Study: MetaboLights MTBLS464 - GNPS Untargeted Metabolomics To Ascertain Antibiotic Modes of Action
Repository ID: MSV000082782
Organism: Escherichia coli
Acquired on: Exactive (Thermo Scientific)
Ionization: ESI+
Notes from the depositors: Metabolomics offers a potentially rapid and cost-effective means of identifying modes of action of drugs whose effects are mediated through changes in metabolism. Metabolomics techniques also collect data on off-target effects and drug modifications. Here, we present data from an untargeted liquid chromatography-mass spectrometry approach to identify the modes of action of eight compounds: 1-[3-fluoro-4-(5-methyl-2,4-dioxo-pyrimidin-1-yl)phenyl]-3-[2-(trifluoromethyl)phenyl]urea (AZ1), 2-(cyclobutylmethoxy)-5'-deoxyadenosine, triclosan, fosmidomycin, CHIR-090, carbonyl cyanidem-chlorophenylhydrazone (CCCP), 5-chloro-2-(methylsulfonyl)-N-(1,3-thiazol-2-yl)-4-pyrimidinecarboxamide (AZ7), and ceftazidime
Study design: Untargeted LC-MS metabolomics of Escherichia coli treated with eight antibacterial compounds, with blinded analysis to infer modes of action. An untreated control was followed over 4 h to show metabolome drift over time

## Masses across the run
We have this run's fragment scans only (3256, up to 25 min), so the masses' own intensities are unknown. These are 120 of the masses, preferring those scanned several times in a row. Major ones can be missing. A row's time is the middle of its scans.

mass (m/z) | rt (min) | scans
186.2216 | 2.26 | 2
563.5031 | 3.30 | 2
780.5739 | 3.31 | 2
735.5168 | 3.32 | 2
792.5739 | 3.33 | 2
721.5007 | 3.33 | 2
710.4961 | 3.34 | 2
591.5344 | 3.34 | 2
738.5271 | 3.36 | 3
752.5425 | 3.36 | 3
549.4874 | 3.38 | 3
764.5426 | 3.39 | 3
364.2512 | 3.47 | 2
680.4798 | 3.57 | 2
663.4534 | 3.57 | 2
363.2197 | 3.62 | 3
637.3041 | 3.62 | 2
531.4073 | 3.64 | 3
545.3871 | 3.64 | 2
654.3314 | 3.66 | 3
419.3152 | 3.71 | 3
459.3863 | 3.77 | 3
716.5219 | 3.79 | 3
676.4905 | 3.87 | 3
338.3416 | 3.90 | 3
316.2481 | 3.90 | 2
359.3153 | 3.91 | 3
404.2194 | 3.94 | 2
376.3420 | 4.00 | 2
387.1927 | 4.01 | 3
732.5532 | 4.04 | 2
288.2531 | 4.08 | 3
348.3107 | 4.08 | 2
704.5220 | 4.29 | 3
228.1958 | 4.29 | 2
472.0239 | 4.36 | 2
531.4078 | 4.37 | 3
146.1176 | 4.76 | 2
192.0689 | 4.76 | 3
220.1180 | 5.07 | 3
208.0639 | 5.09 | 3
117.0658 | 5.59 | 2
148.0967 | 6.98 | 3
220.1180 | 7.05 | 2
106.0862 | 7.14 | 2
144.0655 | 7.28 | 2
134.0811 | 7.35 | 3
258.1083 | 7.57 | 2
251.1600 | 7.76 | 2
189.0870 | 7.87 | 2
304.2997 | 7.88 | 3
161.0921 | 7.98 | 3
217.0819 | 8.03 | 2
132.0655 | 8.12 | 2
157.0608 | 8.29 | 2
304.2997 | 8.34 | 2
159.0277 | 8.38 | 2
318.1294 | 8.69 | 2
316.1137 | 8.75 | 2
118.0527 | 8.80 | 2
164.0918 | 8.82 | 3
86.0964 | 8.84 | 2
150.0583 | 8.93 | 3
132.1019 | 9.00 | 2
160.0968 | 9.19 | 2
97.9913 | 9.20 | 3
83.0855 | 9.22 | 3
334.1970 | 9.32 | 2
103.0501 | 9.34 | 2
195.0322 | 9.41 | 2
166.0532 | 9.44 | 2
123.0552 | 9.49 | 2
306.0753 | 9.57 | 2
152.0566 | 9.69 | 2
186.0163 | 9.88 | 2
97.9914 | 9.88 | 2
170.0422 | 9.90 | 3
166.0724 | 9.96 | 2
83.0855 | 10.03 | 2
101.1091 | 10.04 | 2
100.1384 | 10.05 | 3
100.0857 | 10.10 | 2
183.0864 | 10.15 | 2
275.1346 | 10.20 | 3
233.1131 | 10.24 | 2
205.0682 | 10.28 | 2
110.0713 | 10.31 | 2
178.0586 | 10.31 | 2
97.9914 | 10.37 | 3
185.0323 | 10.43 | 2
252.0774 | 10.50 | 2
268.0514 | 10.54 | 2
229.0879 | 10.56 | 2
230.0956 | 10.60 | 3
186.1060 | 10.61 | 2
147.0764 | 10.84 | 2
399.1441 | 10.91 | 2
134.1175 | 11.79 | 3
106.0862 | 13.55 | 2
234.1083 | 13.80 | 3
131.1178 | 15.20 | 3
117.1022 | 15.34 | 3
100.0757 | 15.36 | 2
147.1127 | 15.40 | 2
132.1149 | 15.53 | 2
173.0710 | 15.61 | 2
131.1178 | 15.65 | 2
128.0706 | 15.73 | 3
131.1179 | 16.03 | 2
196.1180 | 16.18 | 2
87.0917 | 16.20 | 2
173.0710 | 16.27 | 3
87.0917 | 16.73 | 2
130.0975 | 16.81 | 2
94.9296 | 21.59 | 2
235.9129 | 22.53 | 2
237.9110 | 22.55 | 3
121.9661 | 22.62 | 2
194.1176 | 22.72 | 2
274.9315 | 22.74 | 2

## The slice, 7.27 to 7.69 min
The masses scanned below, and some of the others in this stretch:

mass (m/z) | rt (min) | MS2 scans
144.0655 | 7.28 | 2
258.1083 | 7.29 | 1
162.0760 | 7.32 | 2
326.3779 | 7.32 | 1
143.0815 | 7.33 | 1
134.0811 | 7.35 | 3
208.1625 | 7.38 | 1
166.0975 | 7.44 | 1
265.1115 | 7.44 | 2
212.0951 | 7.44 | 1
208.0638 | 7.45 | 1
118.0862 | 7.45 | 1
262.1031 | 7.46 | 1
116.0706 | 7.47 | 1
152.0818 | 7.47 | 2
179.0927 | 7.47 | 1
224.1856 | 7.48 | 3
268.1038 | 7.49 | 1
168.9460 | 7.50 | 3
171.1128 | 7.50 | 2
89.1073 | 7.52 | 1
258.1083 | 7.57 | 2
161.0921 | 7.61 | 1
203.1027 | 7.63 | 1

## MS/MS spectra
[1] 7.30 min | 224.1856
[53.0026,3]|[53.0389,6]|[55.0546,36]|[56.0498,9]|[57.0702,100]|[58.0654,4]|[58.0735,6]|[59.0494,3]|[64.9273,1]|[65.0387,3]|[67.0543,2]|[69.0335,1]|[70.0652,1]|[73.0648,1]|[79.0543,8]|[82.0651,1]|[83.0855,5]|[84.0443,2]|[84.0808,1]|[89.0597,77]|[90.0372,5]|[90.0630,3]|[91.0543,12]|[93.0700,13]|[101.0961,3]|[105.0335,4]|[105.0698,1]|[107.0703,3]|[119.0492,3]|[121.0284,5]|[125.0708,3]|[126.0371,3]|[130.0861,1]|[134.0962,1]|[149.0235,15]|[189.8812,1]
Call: [M+NH4]+ of C10H22O4: Triethylene glycol monobutyl ether, CCCCOCCOCCOCCO. Likely class: Organooxygen compounds.
Chance of each structure for C10H22O4 [M+NH4]+: 0.98 Triethylene glycol monobutyl ether, CCCCOCCOCCOCCO; 0.02 something else
Assigned peaks: 53.0389 C4H5+; 55.0546 C4H7+; 57.0702 C4H9+ (*CCCC); 79.0543 C6H7+; 83.0855 C6H11+; 89.0597 C4H9O2+ (*CCOCCO); 91.0543 C7H7+; 93.0700 C7H9+

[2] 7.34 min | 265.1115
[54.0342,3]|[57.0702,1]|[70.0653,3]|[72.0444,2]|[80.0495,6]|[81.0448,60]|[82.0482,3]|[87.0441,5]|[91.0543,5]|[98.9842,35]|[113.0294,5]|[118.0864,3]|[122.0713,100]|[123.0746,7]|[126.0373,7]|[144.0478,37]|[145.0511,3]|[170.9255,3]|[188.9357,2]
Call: [M]+ of C12H17N4OS. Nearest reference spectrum Thiamine, Cc1ncc(C[n+]2csc(CCO)c2C)c(=N)[nH]1; the fit is partial, so an isomer is as likely. Belongs to Organoheterocyclic compounds / Diazines.
Assigned peaks: 54.0342 C3H4N+; 80.0495 C5H6N+; 81.0448 C4H5N2+; 122.0713 C6H8N3+; 126.0373 C6H8NS+; 144.0478 C6H10NOS+

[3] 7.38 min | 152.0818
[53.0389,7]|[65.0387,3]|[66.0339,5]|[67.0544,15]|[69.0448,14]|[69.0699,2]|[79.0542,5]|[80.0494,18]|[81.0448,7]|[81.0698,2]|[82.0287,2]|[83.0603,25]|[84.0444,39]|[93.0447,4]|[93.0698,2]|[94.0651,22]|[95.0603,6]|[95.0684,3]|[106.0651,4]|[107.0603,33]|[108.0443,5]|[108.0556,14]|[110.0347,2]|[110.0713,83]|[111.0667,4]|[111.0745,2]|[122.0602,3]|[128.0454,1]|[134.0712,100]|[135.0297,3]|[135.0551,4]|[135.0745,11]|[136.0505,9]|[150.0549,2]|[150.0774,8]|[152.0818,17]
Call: C7H10N3O+; most likely C7H9N3O as [M+H]+. No structure assigned.
Assigned peaks: 53.0389 C4H5+ loss of C3H5N3O; 66.0339 C4H4N+ loss of C3H6N2O; 67.0544 C5H7+ loss of C2H3N3O; 69.0448 C3H5N2+ loss of C4H5NO; 79.0542 C6H7+ loss of CH3N3O; 80.0494 C5H6N+ loss of C2H4N2O; 81.0448 C4H5N2+ loss of C3H5NO; 83.0603 C4H7N2+ loss of C3H3NO; 84.0444 C4H6NO+ loss of C3H4N2; 93.0447 C5H5N2+ loss of C2H5NO; 94.0651 C6H8N+ loss of CH2N2O; 95.0603 C5H7N2+ loss of C2H3NO; 107.0603 C6H7N2+ loss of CH3NO; 108.0443 C6H6NO+ loss of CH4N2; 108.0556 C5H6N3+ loss of C2H4O; 110.0713 C5H8N3+ loss of C2H2O; 134.0712 C7H8N3+ loss of H2O; 136.0505 C6H6N3O+ loss of CH4

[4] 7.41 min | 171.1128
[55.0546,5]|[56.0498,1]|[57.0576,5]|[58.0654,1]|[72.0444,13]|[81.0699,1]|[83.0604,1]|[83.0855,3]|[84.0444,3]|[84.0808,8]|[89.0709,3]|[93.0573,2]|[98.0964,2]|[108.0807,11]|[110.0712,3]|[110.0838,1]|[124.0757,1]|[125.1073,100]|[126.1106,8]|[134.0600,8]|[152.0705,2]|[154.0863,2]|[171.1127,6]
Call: C8H15N2O2+; most likely C8H14N2O2 as [M+H]+. No structure assigned. Likely class: Carboxylic acids and derivatives.
Assigned peaks: 55.0546 C4H7+; 72.0444 C3H6NO+ loss of C5H9NO; 84.0808 C5H10N+ loss of C3H5NO2; 108.0807 C7H10N+ loss of CH5NO2; 125.1073 C7H13N2+ loss of CH2O2; 171.1127 C8H15N2O2+ precursor

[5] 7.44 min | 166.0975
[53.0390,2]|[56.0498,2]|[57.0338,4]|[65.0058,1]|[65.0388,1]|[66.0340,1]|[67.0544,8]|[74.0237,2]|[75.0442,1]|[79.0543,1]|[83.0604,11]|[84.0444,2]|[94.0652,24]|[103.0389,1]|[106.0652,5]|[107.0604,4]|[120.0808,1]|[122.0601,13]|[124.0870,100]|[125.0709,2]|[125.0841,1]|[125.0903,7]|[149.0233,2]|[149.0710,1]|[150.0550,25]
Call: C8H12N3O+; most likely C8H11N3O as [M+H]+. No structure assigned.
Assigned peaks: 57.0338 C3H5O+; 67.0544 C5H7+ loss of C3H5N3O; 83.0604 C4H7N2+ loss of C4H5NO; 94.0652 C6H8N+ loss of C2H4N2O; 106.0652 C7H8N+ loss of CH4N2O; 122.0601 C7H8NO+ loss of CH4N2; 124.0870 C6H10N3+ loss of C2H2O

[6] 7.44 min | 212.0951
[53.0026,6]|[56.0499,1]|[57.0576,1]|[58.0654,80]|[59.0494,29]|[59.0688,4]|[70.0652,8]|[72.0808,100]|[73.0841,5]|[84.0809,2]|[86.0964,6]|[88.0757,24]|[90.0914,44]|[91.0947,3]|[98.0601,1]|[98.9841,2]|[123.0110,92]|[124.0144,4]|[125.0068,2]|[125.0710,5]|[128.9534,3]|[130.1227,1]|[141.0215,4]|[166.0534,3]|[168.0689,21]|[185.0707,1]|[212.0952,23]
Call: Ion formula C7H18NO4S+; adduct and structure open. Likely class: Organic sulfonic acids and derivatives.
Assigned peaks: 53.0026 C3HO+; 58.0654 C3H8N+; 59.0494 C3H7O+; 70.0652 C4H8N+; 72.0808 C4H10N+; 86.0964 C5H12N+; 88.0757 C4H10NO+; 90.0914 C4H12NO+; 123.0110 C3H7O3S+ loss of C4H11NO; 168.0689 C5H14NO3S+ loss of C2H4O; 212.0952 C7H18NO4S+ precursor

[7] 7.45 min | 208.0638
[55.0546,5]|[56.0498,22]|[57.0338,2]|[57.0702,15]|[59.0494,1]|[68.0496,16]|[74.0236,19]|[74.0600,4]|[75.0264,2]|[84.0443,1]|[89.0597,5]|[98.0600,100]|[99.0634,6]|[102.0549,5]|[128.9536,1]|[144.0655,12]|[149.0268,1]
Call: C7H14NO4S+; most likely C7H13NO4S as [M+H]+. No structure assigned. Likely class: Carboxylic acids and derivatives.
Assigned peaks: 55.0546 C4H7+; 56.0498 C3H6N+; 57.0702 C4H9+; 68.0496 C4H6N+; 74.0236 C2H4NO2+; 74.0600 C3H8NO+; 89.0597 C4H9O2+; 98.0600 C5H8NO+; 102.0549 C4H8NO2+; 144.0655 C6H10NO3+ loss of CH4OS

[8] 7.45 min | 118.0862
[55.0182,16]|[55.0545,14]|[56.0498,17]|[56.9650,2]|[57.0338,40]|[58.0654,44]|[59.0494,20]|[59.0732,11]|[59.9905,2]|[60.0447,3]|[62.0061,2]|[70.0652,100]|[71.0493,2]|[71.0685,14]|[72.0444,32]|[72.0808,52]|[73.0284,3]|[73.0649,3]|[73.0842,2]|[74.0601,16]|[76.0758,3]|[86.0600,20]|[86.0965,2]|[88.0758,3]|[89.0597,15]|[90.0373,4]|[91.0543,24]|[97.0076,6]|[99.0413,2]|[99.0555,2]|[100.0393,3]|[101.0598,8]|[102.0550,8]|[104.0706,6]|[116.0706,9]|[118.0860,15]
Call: Ion formula C5H12NO2+; adduct and structure open.
Assigned peaks: 55.0182 C3H3O+; 55.0545 C4H7+ loss of CH5NO2; 57.0338 C3H5O+ loss of C2H7NO; 59.0494 C3H7O+ loss of C2H5NO; 89.0597 C4H9O2+ loss of CH3N; 101.0598 C5H9O2+ loss of NH3; 118.0860 C5H12NO2+ precursor

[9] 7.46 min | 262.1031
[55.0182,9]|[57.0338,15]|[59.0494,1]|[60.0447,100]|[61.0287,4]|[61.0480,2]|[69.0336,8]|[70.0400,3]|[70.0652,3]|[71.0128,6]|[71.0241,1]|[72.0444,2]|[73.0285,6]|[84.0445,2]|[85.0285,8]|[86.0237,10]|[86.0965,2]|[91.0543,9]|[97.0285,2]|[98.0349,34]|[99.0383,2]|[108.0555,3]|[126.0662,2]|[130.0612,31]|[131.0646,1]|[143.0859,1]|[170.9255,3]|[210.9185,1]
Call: C9H16N3O6+; most likely C9H15N3O6 as [M+H]+. No structure assigned.
Assigned peaks: 55.0182 C3H3O+; 57.0338 C3H5O+; 60.0447 C2H6NO+; 69.0336 C4H5O+; 71.0128 C3H3O2+; 73.0285 C3H5O2+; 85.0285 C4H5O2+; 86.0237 C3H4NO2+; 91.0543 C7H7+; 98.0349 C3H4N3O+; 130.0612 C4H8N3O2+

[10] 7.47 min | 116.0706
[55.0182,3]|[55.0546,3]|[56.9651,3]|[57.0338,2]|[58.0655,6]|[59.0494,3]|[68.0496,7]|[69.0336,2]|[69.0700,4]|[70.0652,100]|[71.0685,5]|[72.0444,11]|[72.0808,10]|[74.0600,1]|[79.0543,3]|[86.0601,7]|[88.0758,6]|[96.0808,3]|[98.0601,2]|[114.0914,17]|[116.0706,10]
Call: Ion formula C5H10NO2+; adduct and structure open. Likely class: Carboxylic acids and derivatives.
Assigned peaks: 58.0655 C3H8N+ loss of C2H2O2; 68.0496 C4H6N+ loss of CH4O2; 70.0652 C4H8N+ loss of CH2O2; 72.0444 C3H6NO+ loss of C2H4O; 72.0808 C4H10N+ loss of CO2; 86.0601 C4H8NO+ loss of CH2O; 88.0758 C4H10NO+ loss of CO; 116.0706 C5H10NO2+ precursor

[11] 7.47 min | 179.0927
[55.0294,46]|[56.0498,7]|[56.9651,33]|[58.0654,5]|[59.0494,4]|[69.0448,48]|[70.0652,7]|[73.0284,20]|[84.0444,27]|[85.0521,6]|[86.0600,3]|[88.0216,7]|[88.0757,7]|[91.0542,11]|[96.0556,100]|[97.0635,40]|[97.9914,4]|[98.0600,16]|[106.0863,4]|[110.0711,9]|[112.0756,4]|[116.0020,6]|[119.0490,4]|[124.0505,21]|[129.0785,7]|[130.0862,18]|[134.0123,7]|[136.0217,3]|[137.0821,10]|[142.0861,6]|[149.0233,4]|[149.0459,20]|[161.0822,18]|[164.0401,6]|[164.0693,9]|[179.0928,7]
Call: Ion formula C8H11N4O+; adduct and structure open.
Assigned peaks: 55.0294 C2H3N2+; 56.0498 C3H6N+; 58.0654 C3H8N+; 59.0494 C3H7O+; 69.0448 C3H5N2+; 70.0652 C4H8N+; 84.0444 C4H6NO+ loss of C4H5N3; 96.0556 C4H6N3+ loss of C4H5NO; 110.0711 C5H8N3+ loss of C3H3NO; 112.0756 C6H10NO+ loss of C2HN3; 124.0505 C5H6N3O+ loss of C3H5N; 137.0821 C6H9N4+ loss of C2H2O; 149.0459 C6H5N4O+ loss of C2H6; 161.0822 C8H9N4+ loss of H2O; 179.0928 C8H11N4O+ precursor

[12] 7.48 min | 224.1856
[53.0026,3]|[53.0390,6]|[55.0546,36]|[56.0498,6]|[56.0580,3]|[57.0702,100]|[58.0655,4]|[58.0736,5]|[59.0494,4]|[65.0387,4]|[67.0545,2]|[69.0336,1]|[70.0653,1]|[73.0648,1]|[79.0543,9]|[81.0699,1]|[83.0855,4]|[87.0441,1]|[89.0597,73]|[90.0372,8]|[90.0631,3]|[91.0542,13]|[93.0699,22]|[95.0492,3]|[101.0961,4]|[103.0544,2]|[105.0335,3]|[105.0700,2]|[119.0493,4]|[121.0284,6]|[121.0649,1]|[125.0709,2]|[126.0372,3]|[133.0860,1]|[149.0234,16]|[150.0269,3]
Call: [M+NH4]+ of C10H22O4: Triethylene glycol monobutyl ether, CCCCOCCOCCOCCO. Likely class: Organooxygen compounds.
Chance of each structure for C10H22O4 [M+NH4]+: 0.97 Triethylene glycol monobutyl ether, CCCCOCCOCCOCCO; 0.03 something else
Assigned peaks: 53.0390 C4H5+; 55.0546 C4H7+; 57.0702 C4H9+ (*CCCC); 79.0543 C6H7+; 83.0855 C6H11+; 89.0597 C4H9O2+ (*CCOCCO); 91.0542 C7H7+; 93.0699 C7H9+

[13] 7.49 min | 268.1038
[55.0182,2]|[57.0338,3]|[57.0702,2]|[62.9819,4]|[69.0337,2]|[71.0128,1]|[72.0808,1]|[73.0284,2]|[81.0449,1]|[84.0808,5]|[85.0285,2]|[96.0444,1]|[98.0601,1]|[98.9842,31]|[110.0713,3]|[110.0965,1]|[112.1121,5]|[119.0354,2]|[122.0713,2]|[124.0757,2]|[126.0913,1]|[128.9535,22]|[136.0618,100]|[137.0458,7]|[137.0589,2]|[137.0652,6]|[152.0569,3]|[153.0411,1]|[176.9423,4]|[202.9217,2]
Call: C10H14N5O4+; most likely C10H13N5O4 as [M+H]+. No structure assigned. Likely class: Purine nucleosides.
Chance of each structure for C10H13N5O4 [M+H]+: 0.26 Adenosine, Nc1ncnc2c1ncn2C1OC(CO)C(O)C1O; 0.06 2-(6-aminopurin-9-yl)oxane-3,4,5-triol, Nc1ncnc2c1ncn2C1OCC(O)C(O)C1O; 0.05 2-(hydroxymethyl)-5-(2-imino-1H-purin-9-yl)oxolane-3,4-diol, N=c1nc2c(c[nH]1)ncn2C1OC(CO)C(O)C1O; 0.63 something else
Assigned peaks: 84.0808 C5H10N+; 112.1121 C7H14N+; 136.0618 C5H6N5+; 137.0458 C5H5N4O+

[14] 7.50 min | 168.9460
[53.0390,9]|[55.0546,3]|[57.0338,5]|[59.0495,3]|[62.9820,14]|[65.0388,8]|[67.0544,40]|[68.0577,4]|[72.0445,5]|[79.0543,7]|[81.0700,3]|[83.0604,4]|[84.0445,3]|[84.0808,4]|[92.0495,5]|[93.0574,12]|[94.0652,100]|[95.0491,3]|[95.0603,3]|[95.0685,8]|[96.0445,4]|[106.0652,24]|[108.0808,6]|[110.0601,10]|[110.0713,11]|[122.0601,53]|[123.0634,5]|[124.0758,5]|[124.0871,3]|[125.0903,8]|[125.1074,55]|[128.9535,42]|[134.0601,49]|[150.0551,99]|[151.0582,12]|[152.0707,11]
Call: Formula: undetermined. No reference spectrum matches.

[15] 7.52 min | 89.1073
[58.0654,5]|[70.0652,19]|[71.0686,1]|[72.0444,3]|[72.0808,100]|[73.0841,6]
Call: Tentatively Putrescine, NCCCCN or a related isomer (C4H12N2, [M+H]+). Likely class: Organonitrogen compounds.
Chance of each structure for C4H12N2 [M+H]+: 0.45 Putrescine, NCCCCN; 0.55 something else
Assigned peaks: 58.0654 C3H8N+ loss of CH5N; 72.0808 C4H10N+ loss of NH3

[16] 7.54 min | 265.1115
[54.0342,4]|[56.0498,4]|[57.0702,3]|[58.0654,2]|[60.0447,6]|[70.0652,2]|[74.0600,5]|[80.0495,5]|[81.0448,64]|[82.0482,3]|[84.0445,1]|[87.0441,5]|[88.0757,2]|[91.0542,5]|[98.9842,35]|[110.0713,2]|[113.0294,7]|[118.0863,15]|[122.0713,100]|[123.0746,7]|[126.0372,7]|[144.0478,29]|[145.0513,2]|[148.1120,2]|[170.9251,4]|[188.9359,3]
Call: Ion formula C12H17N4OS+; adduct and structure open. Likely class: Diazines.
Assigned peaks: 56.0498 C3H6N+; 60.0447 C2H6NO+; 74.0600 C3H8NO+; 80.0495 C5H6N+; 81.0448 C4H5N2+; 91.0542 C7H7+; 122.0713 C6H8N3+; 126.0372 C6H8NS+; 144.0478 C6H10NOS+

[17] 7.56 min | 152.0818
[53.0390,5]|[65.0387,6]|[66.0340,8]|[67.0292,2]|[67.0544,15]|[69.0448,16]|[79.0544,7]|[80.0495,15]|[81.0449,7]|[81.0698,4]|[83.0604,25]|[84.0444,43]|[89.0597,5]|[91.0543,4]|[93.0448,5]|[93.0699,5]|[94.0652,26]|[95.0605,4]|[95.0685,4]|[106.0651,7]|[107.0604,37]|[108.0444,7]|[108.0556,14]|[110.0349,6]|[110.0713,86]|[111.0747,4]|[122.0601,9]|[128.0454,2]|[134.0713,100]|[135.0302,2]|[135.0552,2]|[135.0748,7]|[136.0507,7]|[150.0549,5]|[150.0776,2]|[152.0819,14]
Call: C7H10N3O+; most likely C7H9N3O as [M+H]+. No structure assigned.
Assigned peaks: 53.0390 C4H5+ loss of C3H5N3O; 65.0387 C5H5+ loss of C2H5N3O; 66.0340 C4H4N+ loss of C3H6N2O; 67.0544 C5H7+ loss of C2H3N3O; 69.0448 C3H5N2+ loss of C4H5NO; 79.0544 C6H7+ loss of CH3N3O; 80.0495 C5H6N+ loss of C2H4N2O; 81.0449 C4H5N2+ loss of C3H5NO; 81.0698 C6H9+ loss of CHN3O; 83.0604 C4H7N2+ loss of C3H3NO; 84.0444 C4H6NO+ loss of C3H4N2; 93.0448 C5H5N2+ loss of C2H5NO; 94.0652 C6H8N+ loss of CH2N2O; 95.0605 C5H7N2+ loss of C2H3NO; 107.0604 C6H7N2+ loss of CH3NO; 108.0444 C6H6NO+ loss of CH4N2; 108.0556 C5H6N3+ loss of C2H4O; 110.0349 C4H4N3O+ loss of C3H6; 110.0713 C5H8N3+ loss of C2H2O; 134.0713 C7H8N3+ loss of H2O; 136.0507 C6H6N3O+ loss of CH4

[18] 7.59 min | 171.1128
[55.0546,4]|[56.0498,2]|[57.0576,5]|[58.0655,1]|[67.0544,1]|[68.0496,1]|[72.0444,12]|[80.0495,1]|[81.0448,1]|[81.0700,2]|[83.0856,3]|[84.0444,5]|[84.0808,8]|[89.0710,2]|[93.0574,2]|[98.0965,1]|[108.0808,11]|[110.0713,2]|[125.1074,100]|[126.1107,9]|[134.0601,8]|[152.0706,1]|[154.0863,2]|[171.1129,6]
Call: C8H15N2O2+; most likely C8H14N2O2 as [M+H]+. No structure assigned. Likely class: Carboxylic acids and derivatives.
Assigned peaks: 55.0546 C4H7+; 72.0444 C3H6NO+ loss of C5H9NO; 84.0444 C4H6NO+ loss of C4H9NO; 84.0808 C5H10N+ loss of C3H5NO2; 108.0808 C7H10N+ loss of CH5NO2; 125.1074 C7H13N2+ loss of CH2O2; 171.1129 C8H15N2O2+ precursor

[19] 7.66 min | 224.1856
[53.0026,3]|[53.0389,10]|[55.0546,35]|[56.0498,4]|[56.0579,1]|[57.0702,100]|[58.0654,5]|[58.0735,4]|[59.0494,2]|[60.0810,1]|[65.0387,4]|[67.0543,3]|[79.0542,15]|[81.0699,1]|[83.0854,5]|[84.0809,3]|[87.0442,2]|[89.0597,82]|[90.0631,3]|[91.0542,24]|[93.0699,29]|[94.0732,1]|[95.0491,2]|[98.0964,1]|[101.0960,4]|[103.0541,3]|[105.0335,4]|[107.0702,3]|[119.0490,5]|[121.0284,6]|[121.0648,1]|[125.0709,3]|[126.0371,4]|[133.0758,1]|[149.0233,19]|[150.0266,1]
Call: [M+NH4]+ of C10H22O4: Triethylene glycol monobutyl ether, CCCCOCCOCCOCCO. Likely class: Organooxygen compounds.
Chance of each structure for C10H22O4 [M+NH4]+: 0.97 Triethylene glycol monobutyl ether, CCCCOCCOCCOCCO; 0.03 something else
Assigned peaks: 53.0389 C4H5+; 55.0546 C4H7+; 57.0702 C4H9+ (*CCCC); 79.0542 C6H7+; 83.0854 C6H11+; 89.0597 C4H9O2+ (*CCOCCO); 91.0542 C7H7+; 93.0699 C7H9+

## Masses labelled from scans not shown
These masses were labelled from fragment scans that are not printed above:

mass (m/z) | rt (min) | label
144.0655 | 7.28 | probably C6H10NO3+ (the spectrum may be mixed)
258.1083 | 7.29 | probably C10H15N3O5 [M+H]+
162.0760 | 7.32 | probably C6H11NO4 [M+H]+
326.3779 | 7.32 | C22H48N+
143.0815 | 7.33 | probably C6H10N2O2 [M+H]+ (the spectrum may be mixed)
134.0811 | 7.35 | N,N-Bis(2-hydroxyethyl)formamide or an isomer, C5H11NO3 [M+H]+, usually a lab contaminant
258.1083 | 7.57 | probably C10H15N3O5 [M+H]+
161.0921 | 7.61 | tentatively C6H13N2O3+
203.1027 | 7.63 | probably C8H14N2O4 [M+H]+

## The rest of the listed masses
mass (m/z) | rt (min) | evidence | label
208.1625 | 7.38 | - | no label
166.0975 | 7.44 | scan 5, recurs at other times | probably C8H11N3O [M+H]+ (perhaps background, or a peak's tail)
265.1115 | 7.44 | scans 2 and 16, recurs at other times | tentatively Thiamine or an isomer, C12H17N4OS [M]+ (perhaps background, or a peak's tail)
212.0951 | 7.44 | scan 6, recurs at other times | C7H18NO4S+ (perhaps background, or a peak's tail)
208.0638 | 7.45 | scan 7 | probably C7H13NO4S [M+H]+
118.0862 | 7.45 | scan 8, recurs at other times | C5H12NO2+ (perhaps background, or a peak's tail)
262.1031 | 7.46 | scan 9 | probably C9H15N3O6 [M+H]+
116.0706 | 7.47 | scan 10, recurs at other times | C5H10NO2+ (perhaps background, or a peak's tail)
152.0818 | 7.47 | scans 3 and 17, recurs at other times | probably C7H9N3O [M+H]+ (perhaps background, or a peak's tail)
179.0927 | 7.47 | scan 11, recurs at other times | C8H11N4O+ (perhaps background, or a peak's tail)
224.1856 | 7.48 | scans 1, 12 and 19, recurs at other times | Triethylene glycol monobutyl ether, C10H22O4 [M+NH4]+, usually a lab contaminant (perhaps background, or a peak's tail)
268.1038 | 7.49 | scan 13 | probably C10H13N5O4 [M+H]+
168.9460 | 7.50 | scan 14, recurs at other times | no label (perhaps background, or a peak's tail)
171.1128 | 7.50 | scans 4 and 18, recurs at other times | probably C8H14N2O2 [M+H]+ (perhaps background, or a peak's tail)
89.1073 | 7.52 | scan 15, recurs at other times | tentatively Putrescine or an isomer, C4H12N2 [M+H]+ (perhaps background, or a peak's tail)